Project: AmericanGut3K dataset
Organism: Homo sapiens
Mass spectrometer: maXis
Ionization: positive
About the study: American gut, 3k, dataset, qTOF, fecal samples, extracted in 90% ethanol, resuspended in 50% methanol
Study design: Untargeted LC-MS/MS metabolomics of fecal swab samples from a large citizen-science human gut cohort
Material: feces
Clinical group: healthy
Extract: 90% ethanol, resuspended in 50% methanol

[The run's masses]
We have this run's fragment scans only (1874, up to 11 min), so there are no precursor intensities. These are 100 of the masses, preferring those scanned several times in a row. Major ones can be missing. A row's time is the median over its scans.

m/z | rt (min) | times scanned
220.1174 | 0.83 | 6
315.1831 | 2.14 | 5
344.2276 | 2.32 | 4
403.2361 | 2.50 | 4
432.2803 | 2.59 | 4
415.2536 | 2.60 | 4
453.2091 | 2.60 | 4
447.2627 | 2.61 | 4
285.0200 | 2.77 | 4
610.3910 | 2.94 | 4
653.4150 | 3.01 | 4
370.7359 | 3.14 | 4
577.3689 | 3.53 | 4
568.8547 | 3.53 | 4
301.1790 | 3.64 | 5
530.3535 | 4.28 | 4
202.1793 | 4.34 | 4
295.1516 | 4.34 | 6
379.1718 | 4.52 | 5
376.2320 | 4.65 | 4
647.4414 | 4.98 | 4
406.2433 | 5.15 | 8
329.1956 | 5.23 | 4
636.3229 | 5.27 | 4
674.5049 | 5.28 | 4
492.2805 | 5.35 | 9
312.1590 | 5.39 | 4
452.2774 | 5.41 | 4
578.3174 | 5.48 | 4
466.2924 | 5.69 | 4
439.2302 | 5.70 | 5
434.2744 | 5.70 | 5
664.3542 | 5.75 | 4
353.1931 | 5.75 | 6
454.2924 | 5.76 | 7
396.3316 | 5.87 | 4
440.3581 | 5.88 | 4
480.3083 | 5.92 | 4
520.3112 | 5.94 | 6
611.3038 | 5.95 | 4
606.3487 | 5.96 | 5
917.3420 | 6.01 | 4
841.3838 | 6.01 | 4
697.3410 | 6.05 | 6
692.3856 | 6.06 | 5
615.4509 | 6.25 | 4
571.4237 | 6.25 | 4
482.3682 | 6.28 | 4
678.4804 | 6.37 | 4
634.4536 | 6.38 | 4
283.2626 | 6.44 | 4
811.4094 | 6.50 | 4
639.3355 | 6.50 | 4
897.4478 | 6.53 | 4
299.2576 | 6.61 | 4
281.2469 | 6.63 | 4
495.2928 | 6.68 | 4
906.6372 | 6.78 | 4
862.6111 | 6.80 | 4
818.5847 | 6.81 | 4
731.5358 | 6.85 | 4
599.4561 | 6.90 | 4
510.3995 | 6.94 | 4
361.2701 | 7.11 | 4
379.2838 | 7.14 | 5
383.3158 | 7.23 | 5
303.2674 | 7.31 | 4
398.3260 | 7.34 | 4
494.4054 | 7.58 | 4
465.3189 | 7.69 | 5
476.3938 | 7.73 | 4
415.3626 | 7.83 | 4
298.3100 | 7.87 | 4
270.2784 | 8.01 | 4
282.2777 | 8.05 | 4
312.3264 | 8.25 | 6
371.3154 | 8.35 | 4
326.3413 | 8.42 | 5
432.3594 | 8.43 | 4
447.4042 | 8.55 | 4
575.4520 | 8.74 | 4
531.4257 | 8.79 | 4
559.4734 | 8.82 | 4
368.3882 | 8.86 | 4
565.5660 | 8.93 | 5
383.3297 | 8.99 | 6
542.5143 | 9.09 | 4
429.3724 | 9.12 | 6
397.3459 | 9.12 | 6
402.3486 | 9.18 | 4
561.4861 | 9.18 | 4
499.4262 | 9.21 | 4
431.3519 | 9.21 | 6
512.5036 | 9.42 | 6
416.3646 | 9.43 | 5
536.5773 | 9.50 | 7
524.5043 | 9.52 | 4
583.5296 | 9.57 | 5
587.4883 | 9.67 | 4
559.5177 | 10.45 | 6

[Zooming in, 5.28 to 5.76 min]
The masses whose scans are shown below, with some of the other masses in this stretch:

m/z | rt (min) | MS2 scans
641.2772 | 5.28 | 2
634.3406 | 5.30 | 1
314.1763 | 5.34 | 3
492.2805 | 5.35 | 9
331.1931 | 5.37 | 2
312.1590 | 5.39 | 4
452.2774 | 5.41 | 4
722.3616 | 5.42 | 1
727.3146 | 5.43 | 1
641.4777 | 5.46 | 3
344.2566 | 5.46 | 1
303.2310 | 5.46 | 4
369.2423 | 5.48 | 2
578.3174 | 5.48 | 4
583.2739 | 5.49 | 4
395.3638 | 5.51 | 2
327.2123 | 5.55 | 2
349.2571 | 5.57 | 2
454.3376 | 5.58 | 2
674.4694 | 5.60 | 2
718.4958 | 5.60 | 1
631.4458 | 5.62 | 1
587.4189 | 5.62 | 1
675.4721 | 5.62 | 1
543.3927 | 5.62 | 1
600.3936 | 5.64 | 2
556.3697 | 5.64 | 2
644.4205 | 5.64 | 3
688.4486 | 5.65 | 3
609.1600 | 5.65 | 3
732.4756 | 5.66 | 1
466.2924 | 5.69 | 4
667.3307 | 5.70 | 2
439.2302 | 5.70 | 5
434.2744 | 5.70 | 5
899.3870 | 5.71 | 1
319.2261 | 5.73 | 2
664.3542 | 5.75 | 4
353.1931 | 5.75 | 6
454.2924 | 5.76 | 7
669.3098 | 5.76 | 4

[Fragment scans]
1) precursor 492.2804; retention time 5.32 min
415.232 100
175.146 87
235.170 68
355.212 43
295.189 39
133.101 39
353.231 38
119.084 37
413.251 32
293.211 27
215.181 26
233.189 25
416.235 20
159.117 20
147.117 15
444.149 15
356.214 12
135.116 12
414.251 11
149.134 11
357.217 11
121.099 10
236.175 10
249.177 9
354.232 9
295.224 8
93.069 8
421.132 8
C23H42NO10+; most likely C23H38O10 as [M+NH4]+. No structure assigned. Estimated probability 0.92.
Peak formulas, by exact mass: 415.232 C21H35O8+ (loss of C2H7NO2); 413.251 C22H37O7+ (loss of CH5NO3); 355.212 C19H31O6+; 353.231 C20H33O5+; 295.224 C18H31O3+; 295.189 C17H27O4+; 293.211 C18H29O3+; 235.170 C15H23O2+; 233.189 C16H25O+; 159.117 C12H15+; 147.117 C11H15+; 135.116 C10H15+; 133.101 C10H13+; 93.069 C7H9+

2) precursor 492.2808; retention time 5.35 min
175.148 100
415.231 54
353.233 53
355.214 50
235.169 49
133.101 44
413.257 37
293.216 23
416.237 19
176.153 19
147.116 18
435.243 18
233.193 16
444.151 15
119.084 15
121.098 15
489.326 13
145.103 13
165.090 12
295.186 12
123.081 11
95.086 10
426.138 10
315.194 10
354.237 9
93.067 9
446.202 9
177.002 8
Ion formula C23H42NO10+; adduct and structure open. Estimated probability 0.94.
Peak formulas, by exact mass: 415.231 C21H35O8+ (loss of C2H7NO2); 355.214 C22H29NO3+•; 353.233 C20H33O5+; 315.194 C20H27O3+; 235.169 C15H23O2+; 177.002 C5H5O7+; 175.148 C13H19+; 165.090 C10H13O2+; 147.116 C11H15+; 133.101 C10H13+; 123.081 C8H11O+; 95.086 C7H11+

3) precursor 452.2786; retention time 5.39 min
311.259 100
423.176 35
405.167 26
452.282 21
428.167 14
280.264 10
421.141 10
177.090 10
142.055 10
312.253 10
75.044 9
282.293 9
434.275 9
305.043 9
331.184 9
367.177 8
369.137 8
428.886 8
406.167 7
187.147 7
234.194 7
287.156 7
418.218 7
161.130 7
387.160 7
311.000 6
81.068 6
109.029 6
[M+H]+ of LPE 16:1, C21H42NO7P (rule-based lipid annotation).
Peak formulas, by exact mass: 312.253 C18H34NO3+; 311.259 C19H35O3+; 280.264 C18H34NO+; 187.147 C14H19+; 177.090 C11H13O2+; 75.044 C3H7O2+

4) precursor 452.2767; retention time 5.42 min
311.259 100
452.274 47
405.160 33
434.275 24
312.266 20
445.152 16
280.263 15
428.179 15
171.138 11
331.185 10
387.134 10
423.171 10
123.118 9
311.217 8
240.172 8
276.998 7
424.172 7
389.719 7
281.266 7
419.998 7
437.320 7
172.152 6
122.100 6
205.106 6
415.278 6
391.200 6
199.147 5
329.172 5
LPE 16:1, C21H42NO7P, [M+H]+; lysophosphatidylethanolamine by its class-specific fragments.
Peak formulas, by exact mass: 452.274 C21H43NO7P+ (precursor); 329.172 C13H30O7P+; 311.259 C19H35O3+; 280.263 C18H34NO+; 240.172 C10H27NO3P+; 199.147 C15H19+; 171.138 C10H19O2+; 123.118 C9H15+

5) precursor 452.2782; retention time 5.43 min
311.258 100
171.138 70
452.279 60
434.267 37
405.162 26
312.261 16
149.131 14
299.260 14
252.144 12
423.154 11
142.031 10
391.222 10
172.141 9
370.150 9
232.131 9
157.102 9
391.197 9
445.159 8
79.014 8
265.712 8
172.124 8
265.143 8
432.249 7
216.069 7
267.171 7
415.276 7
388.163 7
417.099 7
[M+H]+ of LPE 16:1, C21H42NO7P (rule-based lipid annotation).
Peak formulas, by exact mass: 452.279 C21H43NO7P+ (precursor); 434.267 C21H41NO6P+ (loss of H2O); 391.222 C19H36O6P+ (loss of C2H7NO); 311.258 C19H35O3+; 267.171 C12H28O4P+; 232.131 C14H18NO2+; 171.138 C10H19O2+

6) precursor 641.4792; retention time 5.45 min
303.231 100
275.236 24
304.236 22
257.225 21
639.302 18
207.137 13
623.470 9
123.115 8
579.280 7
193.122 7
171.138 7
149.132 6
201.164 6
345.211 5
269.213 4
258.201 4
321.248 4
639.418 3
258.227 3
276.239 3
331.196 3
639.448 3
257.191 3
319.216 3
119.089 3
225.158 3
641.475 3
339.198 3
Ion formula C40H65O6+; adduct and structure open. Estimated probability 1.00.
Peak formulas, by exact mass: 641.475 C40H65O6+ (precursor); 303.231 C20H31O2+; 275.236 C19H31O+; 257.225 C19H29+; 207.137 C13H19O2+; 201.164 C15H21+; 193.122 C12H17O2+; 171.138 C10H19O2+; 149.132 C11H17+

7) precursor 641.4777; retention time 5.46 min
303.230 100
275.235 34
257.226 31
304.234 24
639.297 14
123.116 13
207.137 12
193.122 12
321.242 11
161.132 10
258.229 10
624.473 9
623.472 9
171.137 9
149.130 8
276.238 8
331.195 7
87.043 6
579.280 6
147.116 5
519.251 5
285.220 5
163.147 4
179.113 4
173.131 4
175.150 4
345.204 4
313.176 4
Ion formula C40H65O6+; adduct and structure open. Estimated probability 1.00.
Peak formulas, by exact mass: 321.242 C20H33O3+; 303.230 C20H31O2+; 285.220 C20H29O+; 275.235 C19H31O+; 257.226 C19H29+; 207.137 C13H19O2+; 193.122 C12H17O2+; 173.131 C13H17+; 171.137 C10H19O2+; 163.147 C12H19+; 161.132 C12H17+; 147.116 C11H15+; 123.116 C9H15+; 87.043 C4H7O2+

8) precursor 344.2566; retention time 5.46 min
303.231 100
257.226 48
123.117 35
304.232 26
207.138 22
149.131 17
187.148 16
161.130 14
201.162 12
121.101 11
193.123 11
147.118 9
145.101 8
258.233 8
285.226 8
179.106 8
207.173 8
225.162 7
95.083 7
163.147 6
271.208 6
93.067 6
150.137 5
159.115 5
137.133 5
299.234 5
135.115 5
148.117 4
By mass alone: 149.131 C11H17+, 147.118 C11H15+, 145.101 C11H13+, 123.117 C9H15+, 121.101 C9H13+. Candidate ion formulas, none certain: C22H34NO2+ 0.28.

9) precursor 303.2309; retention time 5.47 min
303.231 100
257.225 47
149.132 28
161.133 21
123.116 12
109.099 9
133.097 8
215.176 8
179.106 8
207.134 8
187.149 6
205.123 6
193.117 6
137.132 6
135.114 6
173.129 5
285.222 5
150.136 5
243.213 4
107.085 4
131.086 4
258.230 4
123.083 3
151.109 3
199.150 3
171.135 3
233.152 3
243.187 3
Ion formula C20H31O2+; adduct and structure open. Estimated probability 1.00.
Peak formulas, by exact mass: 303.231 C20H31O2+ (precursor); 285.222 C20H29O+ (loss of H2O); 257.225 C19H29+ (loss of CH2O2); 233.152 C15H21O2+ (loss of C5H10); 205.123 C13H17O2+ (loss of C7H14); 179.106 C11H15O2+; 161.133 C12H17+; 149.132 C11H17+; 137.132 C10H17+; 131.086 C10H11+; 123.116 C9H15+; 107.085 C8H11+

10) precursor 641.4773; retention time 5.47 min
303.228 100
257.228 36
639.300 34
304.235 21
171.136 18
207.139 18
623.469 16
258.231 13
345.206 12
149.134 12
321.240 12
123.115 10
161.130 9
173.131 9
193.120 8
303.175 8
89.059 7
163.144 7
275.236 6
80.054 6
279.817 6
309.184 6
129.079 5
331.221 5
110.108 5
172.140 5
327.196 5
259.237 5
Ion formula C40H65O6+; adduct and structure open. A better scan would help confirm this. Some main peaks are unassigned, so the spectrum may be mixed.

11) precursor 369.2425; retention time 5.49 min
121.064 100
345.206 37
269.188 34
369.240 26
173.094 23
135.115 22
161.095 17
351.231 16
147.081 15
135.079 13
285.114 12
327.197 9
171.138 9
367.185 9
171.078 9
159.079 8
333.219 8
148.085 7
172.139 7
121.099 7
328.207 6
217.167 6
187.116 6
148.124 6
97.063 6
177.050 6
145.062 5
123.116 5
Ion formula C24H33O3+; adduct and structure open. Estimated probability 0.90. Likely class: Steroids and steroid derivatives.
Peak formulas, by exact mass: 369.240 C24H33O3+ (precursor); 351.231 C24H31O2+ (loss of H2O); 333.219 C24H29O+ (loss of 2 H2O); 269.188 C19H25O+; 171.138 C10H19O2+; 161.095 C11H13O+; 159.079 C11H11O+; 147.081 C10H11O+; 123.116 C9H15+; 121.064 C8H9O+
Possible structures for C24H32O3 [M+H]+ (probability): CCC=CCOC1CC2C(CCC3(C)C(=O)CCC23)C2(C)C=CC(=O)C=C12: 14%; 3-Oxochola-1,4,6-trien-24-oic acid, CC(CCC(=O)O)C1CCC2C3C=CC4=CC(=O)C=CC4(C)C3CCC12C: 11%; C=CCC1CC2=CC(=O)C=CC2(C)C2CCC3(C)C(OC(C)=O)CCC3C12: 5%; CC12C=CC(=O)C=C1CCC1C2CCC2(C)C(OC3=CCCC3O)CCC12 (in silico): 3%; not listed: 67%

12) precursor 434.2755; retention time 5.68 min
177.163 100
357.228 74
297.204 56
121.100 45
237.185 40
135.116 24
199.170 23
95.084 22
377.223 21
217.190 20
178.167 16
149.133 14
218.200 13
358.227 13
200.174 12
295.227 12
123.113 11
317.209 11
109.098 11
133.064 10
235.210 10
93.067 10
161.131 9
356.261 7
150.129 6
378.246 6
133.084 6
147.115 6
C21H40NO8+; most likely C21H36O8 as [M+NH4]+. No structure assigned. Estimated probability 0.95. Likely class: Carboxylic acids and derivatives.
Peak formulas, by exact mass: 378.246 C18H36NO7+ (loss of C3H4O); 357.228 C19H33O6+ (loss of C2H7NO2); 317.209 C20H29O3+; 297.204 C17H29O4+; 295.227 C18H31O3+; 237.185 C15H25O2+; 177.163 C13H21+; 135.116 C10H15+; 133.064 C9H9O+; 121.100 C9H13+
Possible structures for C21H36O8 [M+NH4]+ (probability): [7-acetyloxy-4,4-bis(3-acetyloxypropyl)heptyl] acetate, CC(=O)OCCCC(CCCOC(C)=O)(CCCOC(C)=O)CCCOC(C)=O: 7%; [(2S,3S,4R)-2,3,4-triacetyloxytridecyl] acetate, CCCCCCCCCC(OC(C)=O)C(OC(C)=O)C(COC(C)=O)OC(C)=O: 5%; not listed: 88%

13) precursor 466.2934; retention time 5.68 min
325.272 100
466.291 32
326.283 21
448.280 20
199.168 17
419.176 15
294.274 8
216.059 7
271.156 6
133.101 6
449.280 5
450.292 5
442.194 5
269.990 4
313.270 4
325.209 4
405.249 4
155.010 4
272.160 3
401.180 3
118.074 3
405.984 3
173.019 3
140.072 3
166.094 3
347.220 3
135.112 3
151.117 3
Fragments are those of a lysophosphatidylethanolamine. Mass fits LPE 17:1, C22H44NO7P, as [M+H]+.
Peak formulas, by exact mass: 466.291 C22H45NO7P+ (precursor); 448.280 C22H43NO6P+ (loss of H2O); 325.272 C20H37O3+; 199.168 C12H23O2+; 133.101 C10H13+

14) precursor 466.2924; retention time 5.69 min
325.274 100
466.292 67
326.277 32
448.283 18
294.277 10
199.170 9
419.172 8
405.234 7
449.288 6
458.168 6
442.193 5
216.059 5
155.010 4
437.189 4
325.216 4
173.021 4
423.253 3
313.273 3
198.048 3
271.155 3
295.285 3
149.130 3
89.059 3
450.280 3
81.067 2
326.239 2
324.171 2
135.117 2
Level 3: LPE 17:1 | C22H44NO7P | [M+H]+.
Peak formulas, by exact mass: 466.292 C22H45NO7P+ (precursor); 448.283 C22H43NO6P+ (loss of H2O); 325.274 C20H37O3+; 294.277 C19H36NO+; 199.170 C12H23O2+; 155.010 C3H8O5P+

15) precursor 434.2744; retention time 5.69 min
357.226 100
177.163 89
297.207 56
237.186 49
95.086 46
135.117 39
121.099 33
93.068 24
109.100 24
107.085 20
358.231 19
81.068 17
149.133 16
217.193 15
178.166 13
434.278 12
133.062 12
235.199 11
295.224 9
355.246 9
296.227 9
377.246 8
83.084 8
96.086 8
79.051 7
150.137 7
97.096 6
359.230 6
C21H40NO8+; most likely C21H36O8 as [M+NH4]+. No structure assigned. Estimated probability 0.97. Likely class: Carboxylic acids and derivatives.
Peak formulas, by exact mass: 434.278 C21H40NO8+ (precursor); 357.226 C19H33O6+ (loss of C2H7NO2); 355.246 C20H35O5+ (loss of CH5NO3); 297.207 C17H29O4+; 237.186 C15H25O2+; 177.163 C13H21+; 149.133 C11H17+; 135.117 C10H15+; 107.085 C8H11+; 95.086 C7H11+
Possible structures for C21H36O8 [M+NH4]+ (probability): [7-acetyloxy-4,4-bis(3-acetyloxypropyl)heptyl] acetate, CC(=O)OCCCC(CCCOC(C)=O)(CCCOC(C)=O)CCCOC(C)=O: 7%; [(2S,3S,4R)-2,3,4-triacetyloxytridecyl] acetate, CCCCCCCCCC(OC(C)=O)C(OC(C)=O)C(COC(C)=O)OC(C)=O: 5%; not listed: 88%

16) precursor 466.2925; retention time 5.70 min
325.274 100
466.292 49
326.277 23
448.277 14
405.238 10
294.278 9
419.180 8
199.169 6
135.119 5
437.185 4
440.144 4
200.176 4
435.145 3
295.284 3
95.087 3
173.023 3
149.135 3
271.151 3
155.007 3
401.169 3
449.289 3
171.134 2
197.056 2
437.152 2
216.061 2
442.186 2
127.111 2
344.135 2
lysophosphatidylethanolamine; LPE 17:1; C22H44NO7P; [M+H]+.
Peak formulas, by exact mass: 466.292 C22H45NO7P+ (precursor); 405.238 C20H38O6P+ (loss of C2H7NO); 325.274 C20H37O3+; 294.278 C19H36NO+; 199.169 C12H23O2+

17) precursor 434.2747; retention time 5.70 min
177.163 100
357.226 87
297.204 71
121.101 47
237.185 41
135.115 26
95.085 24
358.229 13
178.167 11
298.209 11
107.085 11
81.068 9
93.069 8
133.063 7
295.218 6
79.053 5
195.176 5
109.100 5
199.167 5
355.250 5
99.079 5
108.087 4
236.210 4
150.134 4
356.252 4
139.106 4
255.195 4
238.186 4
C21H40NO8+; most likely C21H36O8 as [M+NH4]+. No structure assigned. Estimated probability 0.98. Likely class: Carboxylic acids and derivatives.
Peak formulas, by exact mass: 357.226 C19H33O6+ (loss of C2H7NO2); 297.204 C17H29O4+; 237.185 C15H25O2+; 177.163 C13H21+; 121.101 C9H13+; 107.085 C8H11+; 95.085 C7H11+; 93.069 C7H9+; 79.053 C6H7+
Possible structures for C21H36O8 [M+NH4]+ (probability): [7-acetyloxy-4,4-bis(3-acetyloxypropyl)heptyl] acetate, CC(=O)OCCCC(CCCOC(C)=O)(CCCOC(C)=O)CCCOC(C)=O: 8%; [(2S,3S,4R)-2,3,4-triacetyloxytridecyl] acetate, CCCCCCCCCC(OC(C)=O)C(OC(C)=O)C(COC(C)=O)OC(C)=O: 5%; not listed: 87%

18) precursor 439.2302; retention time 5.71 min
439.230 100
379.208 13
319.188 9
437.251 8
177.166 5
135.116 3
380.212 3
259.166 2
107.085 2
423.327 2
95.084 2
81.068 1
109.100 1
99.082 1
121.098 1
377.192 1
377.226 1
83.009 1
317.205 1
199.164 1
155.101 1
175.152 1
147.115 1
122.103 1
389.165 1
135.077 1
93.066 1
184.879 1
Comes out with scan 12, and together they fit one molecule, C21H36O8, as [M+NH4]+ there and [M+Na]+ here. The ion is then C21H36NaO8+.
Peak formulas, by exact mass: 439.230 C21H36NaO8+ (precursor); 379.208 C19H32NaO6+ (loss of C2H4O2); 377.192 C19H30NaO6+ (loss of C2H6O2); 259.166 C15H24NaO2+; 135.116 C10H15+; 135.077 C7H12NaO+; 107.085 C8H11+; 83.009 C2H4NaO2+

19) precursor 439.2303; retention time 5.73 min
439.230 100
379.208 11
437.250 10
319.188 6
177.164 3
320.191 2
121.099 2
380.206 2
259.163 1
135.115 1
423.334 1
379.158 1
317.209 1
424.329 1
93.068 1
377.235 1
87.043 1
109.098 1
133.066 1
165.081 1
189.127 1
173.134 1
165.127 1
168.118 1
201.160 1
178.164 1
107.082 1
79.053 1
Elutes with scan 12, and the two masses fit one molecule, C21H36O8, as [M+NH4]+ there and [M+Na]+ here. The ion is then C21H36NaO8+.
Peak formulas, by exact mass: 439.230 C21H36NaO8+ (precursor); 379.208 C19H32NaO6+ (loss of C2H4O2); 189.127 C13H17O+; 177.164 C13H21+; 165.127 C11H17O+; 87.043 C4H7O2+

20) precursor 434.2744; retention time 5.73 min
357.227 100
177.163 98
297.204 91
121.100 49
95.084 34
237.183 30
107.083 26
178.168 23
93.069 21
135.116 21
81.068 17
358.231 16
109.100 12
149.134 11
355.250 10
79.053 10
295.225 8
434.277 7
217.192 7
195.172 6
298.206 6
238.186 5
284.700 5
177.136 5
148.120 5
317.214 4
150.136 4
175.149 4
C21H40NO8+; most likely C21H36O8 as [M+NH4]+. No structure assigned. Estimated probability 0.99. Likely class: Carboxylic acids and derivatives.
Peak formulas, by exact mass: 434.277 C21H40NO8+ (precursor); 357.227 C19H33O6+ (loss of C2H7NO2); 297.204 C17H29O4+; 295.225 C18H31O3+; 237.183 C15H25O2+; 177.163 C13H21+; 135.116 C10H15+; 121.100 C9H13+; 93.069 C7H9+
Possible structures for C21H36O8 [M+NH4]+ (probability): [7-acetyloxy-4,4-bis(3-acetyloxypropyl)heptyl] acetate, CC(=O)OCCCC(CCCOC(C)=O)(CCCOC(C)=O)CCCOC(C)=O: 8%; [(2S,3S,4R)-2,3,4-triacetyloxytridecyl] acetate, CCCCCCCCCC(OC(C)=O)C(OC(C)=O)C(COC(C)=O)OC(C)=O: 5%; not listed: 87%

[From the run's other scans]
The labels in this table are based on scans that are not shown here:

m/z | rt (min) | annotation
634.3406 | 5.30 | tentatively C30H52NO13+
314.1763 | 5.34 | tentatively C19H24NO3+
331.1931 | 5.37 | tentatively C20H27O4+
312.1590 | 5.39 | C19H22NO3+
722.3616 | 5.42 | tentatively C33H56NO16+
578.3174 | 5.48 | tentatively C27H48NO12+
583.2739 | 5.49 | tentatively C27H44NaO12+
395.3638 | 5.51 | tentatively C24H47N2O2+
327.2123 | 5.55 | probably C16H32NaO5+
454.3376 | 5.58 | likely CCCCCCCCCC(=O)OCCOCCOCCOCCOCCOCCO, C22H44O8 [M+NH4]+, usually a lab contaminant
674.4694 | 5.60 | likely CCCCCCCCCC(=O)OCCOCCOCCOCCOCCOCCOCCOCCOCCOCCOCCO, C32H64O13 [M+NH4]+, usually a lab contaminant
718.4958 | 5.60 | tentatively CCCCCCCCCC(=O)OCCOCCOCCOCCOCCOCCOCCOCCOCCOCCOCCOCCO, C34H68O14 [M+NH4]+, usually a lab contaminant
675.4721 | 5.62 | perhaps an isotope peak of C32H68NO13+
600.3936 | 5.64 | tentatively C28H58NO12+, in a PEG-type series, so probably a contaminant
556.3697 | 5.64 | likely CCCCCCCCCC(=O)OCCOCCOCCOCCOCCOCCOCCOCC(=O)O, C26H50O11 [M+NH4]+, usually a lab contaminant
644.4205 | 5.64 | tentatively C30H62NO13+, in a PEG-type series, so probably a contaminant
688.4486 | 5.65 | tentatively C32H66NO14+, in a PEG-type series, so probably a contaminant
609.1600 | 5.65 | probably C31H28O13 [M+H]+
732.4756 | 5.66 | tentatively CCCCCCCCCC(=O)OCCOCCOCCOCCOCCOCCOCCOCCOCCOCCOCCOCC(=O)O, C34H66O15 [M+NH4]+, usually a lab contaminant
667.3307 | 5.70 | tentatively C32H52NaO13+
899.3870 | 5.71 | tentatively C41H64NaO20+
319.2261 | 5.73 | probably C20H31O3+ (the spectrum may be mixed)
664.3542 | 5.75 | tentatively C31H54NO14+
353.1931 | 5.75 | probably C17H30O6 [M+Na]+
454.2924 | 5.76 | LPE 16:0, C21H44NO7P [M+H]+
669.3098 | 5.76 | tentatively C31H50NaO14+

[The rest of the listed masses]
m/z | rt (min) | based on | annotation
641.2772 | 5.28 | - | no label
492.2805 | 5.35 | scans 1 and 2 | probably C23H38O10 [M+NH4]+
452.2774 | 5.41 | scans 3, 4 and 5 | LPE 16:1, C21H42NO7P [M+H]+
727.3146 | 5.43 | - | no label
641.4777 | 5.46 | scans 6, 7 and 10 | C40H65O6+
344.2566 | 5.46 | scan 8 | no label
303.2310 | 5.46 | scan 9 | C20H31O2+
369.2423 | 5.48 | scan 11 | C24H33O3+
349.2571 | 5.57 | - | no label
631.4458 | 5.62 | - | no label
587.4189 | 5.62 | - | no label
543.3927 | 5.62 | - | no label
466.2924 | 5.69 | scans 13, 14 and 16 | LPE 17:1, C22H44NO7P [M+H]+
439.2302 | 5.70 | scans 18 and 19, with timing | probably [M+Na]+ of the molecule that gives 434.2744 (C21H36O8)
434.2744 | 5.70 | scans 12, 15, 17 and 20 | probably C21H36O8 [M+NH4]+

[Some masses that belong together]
- At 5.70 min, 2 masses probably come from one molecule, C21H36O8: 434.2744 [M+NH4]+ and 439.2302 [M+Na]+.